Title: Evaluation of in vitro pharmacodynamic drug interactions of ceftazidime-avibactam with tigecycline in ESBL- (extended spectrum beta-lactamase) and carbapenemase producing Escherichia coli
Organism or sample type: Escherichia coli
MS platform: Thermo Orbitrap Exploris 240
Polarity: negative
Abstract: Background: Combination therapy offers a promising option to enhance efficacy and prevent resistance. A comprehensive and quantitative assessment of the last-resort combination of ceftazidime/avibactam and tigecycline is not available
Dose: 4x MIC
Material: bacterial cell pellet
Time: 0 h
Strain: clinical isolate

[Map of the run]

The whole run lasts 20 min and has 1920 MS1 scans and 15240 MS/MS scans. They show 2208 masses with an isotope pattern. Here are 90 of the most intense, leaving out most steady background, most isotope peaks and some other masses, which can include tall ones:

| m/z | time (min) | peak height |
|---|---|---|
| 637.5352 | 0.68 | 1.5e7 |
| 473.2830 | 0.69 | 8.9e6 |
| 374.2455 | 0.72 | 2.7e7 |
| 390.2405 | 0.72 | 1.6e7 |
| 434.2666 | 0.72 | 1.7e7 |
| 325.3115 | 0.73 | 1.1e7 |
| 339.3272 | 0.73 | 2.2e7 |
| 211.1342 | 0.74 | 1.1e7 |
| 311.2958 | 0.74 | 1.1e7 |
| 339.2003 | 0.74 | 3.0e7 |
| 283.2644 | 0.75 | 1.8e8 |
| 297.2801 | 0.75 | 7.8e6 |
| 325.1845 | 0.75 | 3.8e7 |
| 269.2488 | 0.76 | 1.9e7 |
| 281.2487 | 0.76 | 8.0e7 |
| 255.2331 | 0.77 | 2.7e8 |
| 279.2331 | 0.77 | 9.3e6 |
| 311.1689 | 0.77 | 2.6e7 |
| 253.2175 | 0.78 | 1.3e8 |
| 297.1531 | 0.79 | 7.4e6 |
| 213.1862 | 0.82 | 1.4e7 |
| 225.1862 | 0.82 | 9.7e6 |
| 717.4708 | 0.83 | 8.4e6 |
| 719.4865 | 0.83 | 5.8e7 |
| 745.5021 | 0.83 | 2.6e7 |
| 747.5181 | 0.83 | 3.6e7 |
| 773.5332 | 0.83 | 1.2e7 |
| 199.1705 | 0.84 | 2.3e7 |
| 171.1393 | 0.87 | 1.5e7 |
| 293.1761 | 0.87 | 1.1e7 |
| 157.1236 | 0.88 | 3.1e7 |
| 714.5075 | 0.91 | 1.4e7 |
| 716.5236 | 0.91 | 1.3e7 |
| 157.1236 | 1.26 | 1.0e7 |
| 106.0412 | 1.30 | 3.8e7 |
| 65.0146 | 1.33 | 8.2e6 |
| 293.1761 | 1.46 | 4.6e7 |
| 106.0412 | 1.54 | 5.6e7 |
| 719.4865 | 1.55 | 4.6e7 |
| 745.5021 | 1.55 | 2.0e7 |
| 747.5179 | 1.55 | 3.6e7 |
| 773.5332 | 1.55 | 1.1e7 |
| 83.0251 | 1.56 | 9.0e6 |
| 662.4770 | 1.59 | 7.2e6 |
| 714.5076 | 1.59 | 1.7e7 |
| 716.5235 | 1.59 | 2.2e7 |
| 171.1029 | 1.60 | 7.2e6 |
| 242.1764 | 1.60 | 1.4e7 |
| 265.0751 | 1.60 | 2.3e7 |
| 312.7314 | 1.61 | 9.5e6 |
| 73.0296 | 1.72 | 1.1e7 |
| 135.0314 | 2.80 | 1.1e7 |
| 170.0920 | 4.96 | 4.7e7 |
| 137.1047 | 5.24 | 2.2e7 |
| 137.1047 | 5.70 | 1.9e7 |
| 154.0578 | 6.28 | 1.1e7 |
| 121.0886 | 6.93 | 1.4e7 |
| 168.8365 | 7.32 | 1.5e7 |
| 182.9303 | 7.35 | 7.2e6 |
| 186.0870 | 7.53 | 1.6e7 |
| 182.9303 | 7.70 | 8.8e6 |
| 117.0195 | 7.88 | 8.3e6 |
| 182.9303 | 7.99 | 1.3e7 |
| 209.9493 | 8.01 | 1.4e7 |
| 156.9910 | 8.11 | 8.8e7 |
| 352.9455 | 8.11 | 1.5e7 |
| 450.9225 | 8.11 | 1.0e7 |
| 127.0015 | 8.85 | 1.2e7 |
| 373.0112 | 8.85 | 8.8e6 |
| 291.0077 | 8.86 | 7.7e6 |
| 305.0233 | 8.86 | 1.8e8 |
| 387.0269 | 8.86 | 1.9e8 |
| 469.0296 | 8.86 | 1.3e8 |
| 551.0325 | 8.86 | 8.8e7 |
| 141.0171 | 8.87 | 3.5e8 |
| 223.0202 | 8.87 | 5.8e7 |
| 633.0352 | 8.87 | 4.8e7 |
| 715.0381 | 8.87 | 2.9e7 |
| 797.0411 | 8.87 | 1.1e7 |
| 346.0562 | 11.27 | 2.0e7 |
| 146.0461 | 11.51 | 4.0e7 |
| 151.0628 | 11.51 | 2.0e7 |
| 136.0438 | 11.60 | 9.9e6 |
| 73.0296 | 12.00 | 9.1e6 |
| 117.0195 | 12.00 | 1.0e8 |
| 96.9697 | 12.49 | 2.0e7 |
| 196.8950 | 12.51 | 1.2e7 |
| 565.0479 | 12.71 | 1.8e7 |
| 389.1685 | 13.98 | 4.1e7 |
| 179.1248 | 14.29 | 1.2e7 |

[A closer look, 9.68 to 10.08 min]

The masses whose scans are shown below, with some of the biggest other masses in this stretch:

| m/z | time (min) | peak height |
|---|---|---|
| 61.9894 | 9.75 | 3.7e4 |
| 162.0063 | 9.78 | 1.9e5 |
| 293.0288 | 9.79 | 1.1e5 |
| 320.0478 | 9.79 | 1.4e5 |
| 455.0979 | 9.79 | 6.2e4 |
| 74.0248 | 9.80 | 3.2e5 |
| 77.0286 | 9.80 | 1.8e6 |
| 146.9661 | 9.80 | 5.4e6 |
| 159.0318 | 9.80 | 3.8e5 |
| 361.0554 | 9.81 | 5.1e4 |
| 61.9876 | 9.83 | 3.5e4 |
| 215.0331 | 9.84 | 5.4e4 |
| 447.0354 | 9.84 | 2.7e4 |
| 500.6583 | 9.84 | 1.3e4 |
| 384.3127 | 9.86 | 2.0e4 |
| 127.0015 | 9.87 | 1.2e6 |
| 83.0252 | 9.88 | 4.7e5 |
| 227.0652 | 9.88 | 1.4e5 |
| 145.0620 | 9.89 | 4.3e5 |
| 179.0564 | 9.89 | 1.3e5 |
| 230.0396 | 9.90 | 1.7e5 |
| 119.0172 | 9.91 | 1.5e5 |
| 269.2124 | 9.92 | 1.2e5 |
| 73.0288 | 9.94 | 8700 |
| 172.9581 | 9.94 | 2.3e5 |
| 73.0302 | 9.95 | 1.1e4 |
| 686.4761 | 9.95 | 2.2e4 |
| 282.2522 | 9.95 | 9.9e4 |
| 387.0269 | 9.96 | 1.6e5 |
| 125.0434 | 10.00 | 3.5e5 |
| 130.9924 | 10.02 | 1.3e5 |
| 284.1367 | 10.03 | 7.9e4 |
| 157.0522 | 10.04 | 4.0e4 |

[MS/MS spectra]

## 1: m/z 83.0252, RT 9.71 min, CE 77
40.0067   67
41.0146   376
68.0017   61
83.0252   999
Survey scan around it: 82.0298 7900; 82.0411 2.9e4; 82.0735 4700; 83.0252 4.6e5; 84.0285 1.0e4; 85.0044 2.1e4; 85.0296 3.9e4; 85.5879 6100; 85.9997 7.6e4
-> Ion C3H3N2O-, likely [M-H]- of C3H4N2O; structure open. (p = 0.99).
Annotated peaks:
68.0017 C2N2O-•
83.0252 C3H3N2O- precursor
Structure candidates for C3H4N2O [M-H]-, most likely first:
N-cyanoacetamide, CC(=O)NC#N: 43%
none of these: 57%

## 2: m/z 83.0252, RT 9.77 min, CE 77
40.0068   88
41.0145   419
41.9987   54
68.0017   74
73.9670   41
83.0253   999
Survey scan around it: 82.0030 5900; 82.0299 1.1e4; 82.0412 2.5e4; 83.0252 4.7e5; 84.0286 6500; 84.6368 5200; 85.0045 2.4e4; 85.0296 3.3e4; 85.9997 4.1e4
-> Ion C3H3N2O-, likely [M-H]- of C3H4N2O; structure open. (p = 0.98).
Annotated peaks:
41.9987 CNO-
68.0017 C2N2O-•
83.0253 C3H3N2O- precursor
Structure candidates for C3H4N2O [M-H]-, most likely first:
N-cyanoacetamide, CC(=O)NC#N: 43%
none of these: 57%

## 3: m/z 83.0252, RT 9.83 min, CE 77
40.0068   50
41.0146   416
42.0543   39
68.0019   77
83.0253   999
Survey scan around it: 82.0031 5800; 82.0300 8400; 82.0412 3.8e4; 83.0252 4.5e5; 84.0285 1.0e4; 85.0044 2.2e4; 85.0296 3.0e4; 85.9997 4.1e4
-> Ion C3H3N2O-, likely [M-H]- of C3H4N2O; structure open. (p = 0.99).
Annotated peaks:
68.0019 C2N2O-•
83.0253 C3H3N2O- precursor
Structure candidates for C3H4N2O [M-H]-, most likely first:
N-cyanoacetamide, CC(=O)NC#N: 43%
none of these: 57%

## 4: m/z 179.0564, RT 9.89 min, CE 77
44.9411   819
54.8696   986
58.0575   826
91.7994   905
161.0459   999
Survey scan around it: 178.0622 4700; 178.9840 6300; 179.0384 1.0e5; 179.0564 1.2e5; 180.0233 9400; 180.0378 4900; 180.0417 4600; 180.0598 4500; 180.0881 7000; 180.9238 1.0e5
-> Ion C6H11O6-, likely [M-H]- of C6H12O6; structure open. Some main peaks are unassigned, so the spectrum may be mixed.

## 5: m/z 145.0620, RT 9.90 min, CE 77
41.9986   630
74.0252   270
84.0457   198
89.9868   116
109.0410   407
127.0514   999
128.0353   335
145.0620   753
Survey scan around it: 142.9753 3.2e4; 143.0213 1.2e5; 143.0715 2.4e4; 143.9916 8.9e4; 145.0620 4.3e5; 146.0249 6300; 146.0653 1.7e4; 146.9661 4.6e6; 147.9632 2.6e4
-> Putatively Glutamine (C5H10N2O3, [M-H]-): N=C(O)CCC(N)C(=O)O The spectrum does not separate it from Ala-gly (CC(N)C(O)=NCC(=O)O). Belongs to Organic acids and derivatives > Carboxylic acids and derivatives.
Annotated peaks:
74.0252 C2H4NO2-
84.0457 C4H6NO-
109.0410 C5H5N2O-
127.0514 C5H7N2O2-
128.0353 C5H6NO3-
145.0620 C5H9N2O3- precursor

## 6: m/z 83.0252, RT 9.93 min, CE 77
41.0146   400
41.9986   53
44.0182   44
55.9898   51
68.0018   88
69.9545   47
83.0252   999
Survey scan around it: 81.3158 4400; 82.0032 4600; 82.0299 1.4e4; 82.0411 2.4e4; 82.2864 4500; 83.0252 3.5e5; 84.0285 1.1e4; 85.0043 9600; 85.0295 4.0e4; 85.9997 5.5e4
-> Ion C3H3N2O-, likely [M-H]- of C3H4N2O; structure open. (p = 0.94).
Annotated peaks:
41.9986 CNO-
68.0018 C2N2O-•
83.0252 C3H3N2O- precursor
Structure candidates for C3H4N2O [M-H]-, most likely first:
N-cyanoacetamide, CC(=O)NC#N: 43%
none of these: 57%

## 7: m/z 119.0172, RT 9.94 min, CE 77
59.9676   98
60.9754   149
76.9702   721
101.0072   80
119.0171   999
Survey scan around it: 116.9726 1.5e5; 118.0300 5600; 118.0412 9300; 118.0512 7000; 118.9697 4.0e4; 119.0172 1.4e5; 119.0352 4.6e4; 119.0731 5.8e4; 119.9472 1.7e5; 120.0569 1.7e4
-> Best ion formula, uncertain: C4H7O2S-. (p = 0.51) Likely class: Sulfonyls. The spectrum may be mixed.
Annotated peaks:
60.9754 CHOS-
76.9702 CHO2S-
101.0072 C4H5OS-
119.0171 C4H7O2S- precursor

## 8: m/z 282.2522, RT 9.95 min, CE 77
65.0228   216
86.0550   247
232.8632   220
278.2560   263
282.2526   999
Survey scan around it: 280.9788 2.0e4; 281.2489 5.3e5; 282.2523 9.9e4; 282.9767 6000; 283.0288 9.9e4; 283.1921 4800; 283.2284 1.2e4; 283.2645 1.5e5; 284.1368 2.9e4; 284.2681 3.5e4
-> Best ion formula, uncertain: C18H33O2-. What was isolated is the M+1 isotope of that ion.

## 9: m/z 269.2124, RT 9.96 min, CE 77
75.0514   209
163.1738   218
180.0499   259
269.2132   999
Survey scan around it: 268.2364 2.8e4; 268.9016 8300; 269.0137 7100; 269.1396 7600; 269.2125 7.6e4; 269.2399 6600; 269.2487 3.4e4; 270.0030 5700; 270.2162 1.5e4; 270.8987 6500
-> Composition C16H29O3-; not identified further. Possibly formed in the source.

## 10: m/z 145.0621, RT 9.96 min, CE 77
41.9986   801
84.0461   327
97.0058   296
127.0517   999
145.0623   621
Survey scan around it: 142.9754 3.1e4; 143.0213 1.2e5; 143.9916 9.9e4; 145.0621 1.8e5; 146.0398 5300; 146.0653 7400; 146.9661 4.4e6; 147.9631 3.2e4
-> Ion C5H9N2O3-, likely [M-H]- of C5H10N2O3; structure open. (p = 0.82).
Annotated peaks:
41.9986 CNO-
84.0461 C4H6NO-
127.0517 C5H7N2O2-
145.0623 C5H9N2O3- precursor
Structure candidates for C5H10N2O3 [M-H]-, most likely first:
Glutamine, NC(=O)CCC(N)C(=O)O: 10%
none of these: 90%

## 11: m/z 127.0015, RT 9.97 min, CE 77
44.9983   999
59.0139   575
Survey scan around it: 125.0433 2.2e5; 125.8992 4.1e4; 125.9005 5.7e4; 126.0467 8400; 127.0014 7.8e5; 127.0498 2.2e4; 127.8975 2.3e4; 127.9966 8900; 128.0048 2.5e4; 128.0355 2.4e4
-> Likely salt cluster ion: C3H4O4Na-. This scan alone may not settle the call. (p = 0.95)

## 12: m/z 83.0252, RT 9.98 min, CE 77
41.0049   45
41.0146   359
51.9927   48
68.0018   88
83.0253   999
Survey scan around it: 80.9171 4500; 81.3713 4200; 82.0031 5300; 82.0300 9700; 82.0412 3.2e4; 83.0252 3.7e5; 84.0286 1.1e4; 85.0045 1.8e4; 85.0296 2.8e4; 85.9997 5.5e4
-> Ion C3H3N2O-, likely [M-H]- of C3H4N2O; structure open. (p = 0.78).
Annotated peaks:
68.0018 C2N2O-•
83.0253 C3H3N2O- precursor
Structure candidates for C3H4N2O [M-H]-, most likely first:
1,3-Dihydroimidazol-2-one, O=c1[nH]cc[nH]1: 28%
Cyanoacetamide, N#CCC(N)=O: 4%
none of these: 68%

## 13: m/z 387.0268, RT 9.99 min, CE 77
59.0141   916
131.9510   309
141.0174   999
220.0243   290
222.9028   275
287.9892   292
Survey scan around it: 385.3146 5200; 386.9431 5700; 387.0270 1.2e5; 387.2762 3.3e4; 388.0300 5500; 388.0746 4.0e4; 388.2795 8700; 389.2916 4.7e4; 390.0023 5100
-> Likely salt cluster ion: C10H15O10Na4-. (p = 0.83)

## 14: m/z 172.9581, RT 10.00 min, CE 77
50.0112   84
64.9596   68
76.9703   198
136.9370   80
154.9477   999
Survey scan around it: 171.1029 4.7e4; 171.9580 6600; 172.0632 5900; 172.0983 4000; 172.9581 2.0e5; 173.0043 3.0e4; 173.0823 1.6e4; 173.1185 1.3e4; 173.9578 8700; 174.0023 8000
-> Composition C2H5O5S2-; not identified further. This scan alone may not settle the call. (p = 0.96).
Annotated peaks:
76.9703 CHO2S-
136.9370 C2HO3S2-
154.9477 C2H3O4S2-

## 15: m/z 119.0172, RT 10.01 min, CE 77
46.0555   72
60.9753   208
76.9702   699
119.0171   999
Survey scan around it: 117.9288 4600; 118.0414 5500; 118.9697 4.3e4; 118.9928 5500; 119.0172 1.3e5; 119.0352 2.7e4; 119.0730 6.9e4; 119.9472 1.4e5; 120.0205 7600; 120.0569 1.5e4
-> Best ion formula, uncertain: C4H7O2S-. (p = 0.62) The spectrum may be mixed.
Annotated peaks:
60.9753 CHOS-
76.9702 CHO2S-
119.0171 C4H7O2S- precursor

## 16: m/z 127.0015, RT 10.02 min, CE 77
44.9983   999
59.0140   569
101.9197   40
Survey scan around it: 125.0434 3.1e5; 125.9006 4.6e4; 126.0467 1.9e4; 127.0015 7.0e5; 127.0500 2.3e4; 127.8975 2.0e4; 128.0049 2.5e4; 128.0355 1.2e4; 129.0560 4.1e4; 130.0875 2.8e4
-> Likely salt cluster ion: C3H4O4Na-. (p = 0.97)

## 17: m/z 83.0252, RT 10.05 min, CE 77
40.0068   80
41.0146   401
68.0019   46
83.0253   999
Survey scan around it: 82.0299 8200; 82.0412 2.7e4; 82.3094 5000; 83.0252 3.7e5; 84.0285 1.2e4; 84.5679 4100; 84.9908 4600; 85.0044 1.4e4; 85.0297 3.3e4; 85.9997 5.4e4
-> Ion C3H3N2O-, likely [M-H]- of C3H4N2O; structure open. (p = 0.99).
Annotated peaks:
68.0019 C2N2O-•
83.0253 C3H3N2O- precursor
Structure candidates for C3H4N2O [M-H]-, most likely first:
N-cyanoacetamide, CC(=O)NC#N: 43%
none of these: 57%

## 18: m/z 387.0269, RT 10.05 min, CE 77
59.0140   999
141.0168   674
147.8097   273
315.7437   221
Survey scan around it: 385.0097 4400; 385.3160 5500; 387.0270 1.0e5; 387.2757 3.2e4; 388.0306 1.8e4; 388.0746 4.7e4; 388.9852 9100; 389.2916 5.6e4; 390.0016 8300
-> Likely salt cluster ion: C10H15O10Na4-. This scan alone may not settle the call. (p = 0.81)

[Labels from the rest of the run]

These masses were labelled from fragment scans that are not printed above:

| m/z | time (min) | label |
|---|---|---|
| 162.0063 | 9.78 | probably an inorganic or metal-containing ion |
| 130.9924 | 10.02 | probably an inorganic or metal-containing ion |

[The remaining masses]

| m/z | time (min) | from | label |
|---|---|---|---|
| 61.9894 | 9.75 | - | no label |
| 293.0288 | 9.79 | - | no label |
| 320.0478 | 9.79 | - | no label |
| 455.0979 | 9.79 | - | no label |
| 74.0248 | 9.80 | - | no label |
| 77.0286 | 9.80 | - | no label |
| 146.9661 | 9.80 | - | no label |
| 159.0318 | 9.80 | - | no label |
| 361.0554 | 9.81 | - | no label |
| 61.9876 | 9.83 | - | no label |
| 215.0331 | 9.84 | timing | probably [M+Cl]- of the molecule that gives 179.0564 (C6H12O6) |
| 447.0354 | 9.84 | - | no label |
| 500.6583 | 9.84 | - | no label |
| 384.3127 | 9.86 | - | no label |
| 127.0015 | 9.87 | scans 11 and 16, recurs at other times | probably a salt cluster ion (perhaps background, or a peak's tail) |
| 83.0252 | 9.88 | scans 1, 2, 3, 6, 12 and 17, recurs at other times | probably C3H4N2O [M-H]- (perhaps background, or a peak's tail) |
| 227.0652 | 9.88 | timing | probably [M-H+CH3COONa]- of the molecule that gives 145.0620 (putatively Glutamine or an isomer) |
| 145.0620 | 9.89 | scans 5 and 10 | putatively Glutamine or an isomer, C5H10N2O3 [M-H]- |
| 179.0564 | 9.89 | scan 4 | probably C6H12O6 [M-H]- (the spectrum may be mixed) |
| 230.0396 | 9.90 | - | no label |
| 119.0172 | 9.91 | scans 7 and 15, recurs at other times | tentatively C4H7O2S- (the spectrum may be mixed) (perhaps background, or a peak's tail) |
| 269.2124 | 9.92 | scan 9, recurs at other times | probably C16H29O3- (perhaps background, or a peak's tail) |
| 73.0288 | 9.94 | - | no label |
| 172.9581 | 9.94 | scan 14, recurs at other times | probably C2H5O5S2- (perhaps background, or a peak's tail) |
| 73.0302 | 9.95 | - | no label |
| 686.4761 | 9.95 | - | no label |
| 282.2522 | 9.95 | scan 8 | perhaps an isotope peak of C18H33O2- |
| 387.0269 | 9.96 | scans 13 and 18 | probably a salt cluster ion |
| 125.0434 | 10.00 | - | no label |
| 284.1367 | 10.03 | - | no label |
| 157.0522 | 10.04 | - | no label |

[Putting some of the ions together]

- At 9.89 min, 2 masses probably come from one molecule, putatively Glutamine or an isomer (C5H10N2O3): 145.0620 [M-H]- and 227.0652 [M-H+CH3COONa]-.
- At 9.89 min, 2 masses probably come from one molecule, C6H12O6: 179.0564 [M-H]- and 215.0331 [M+Cl]-.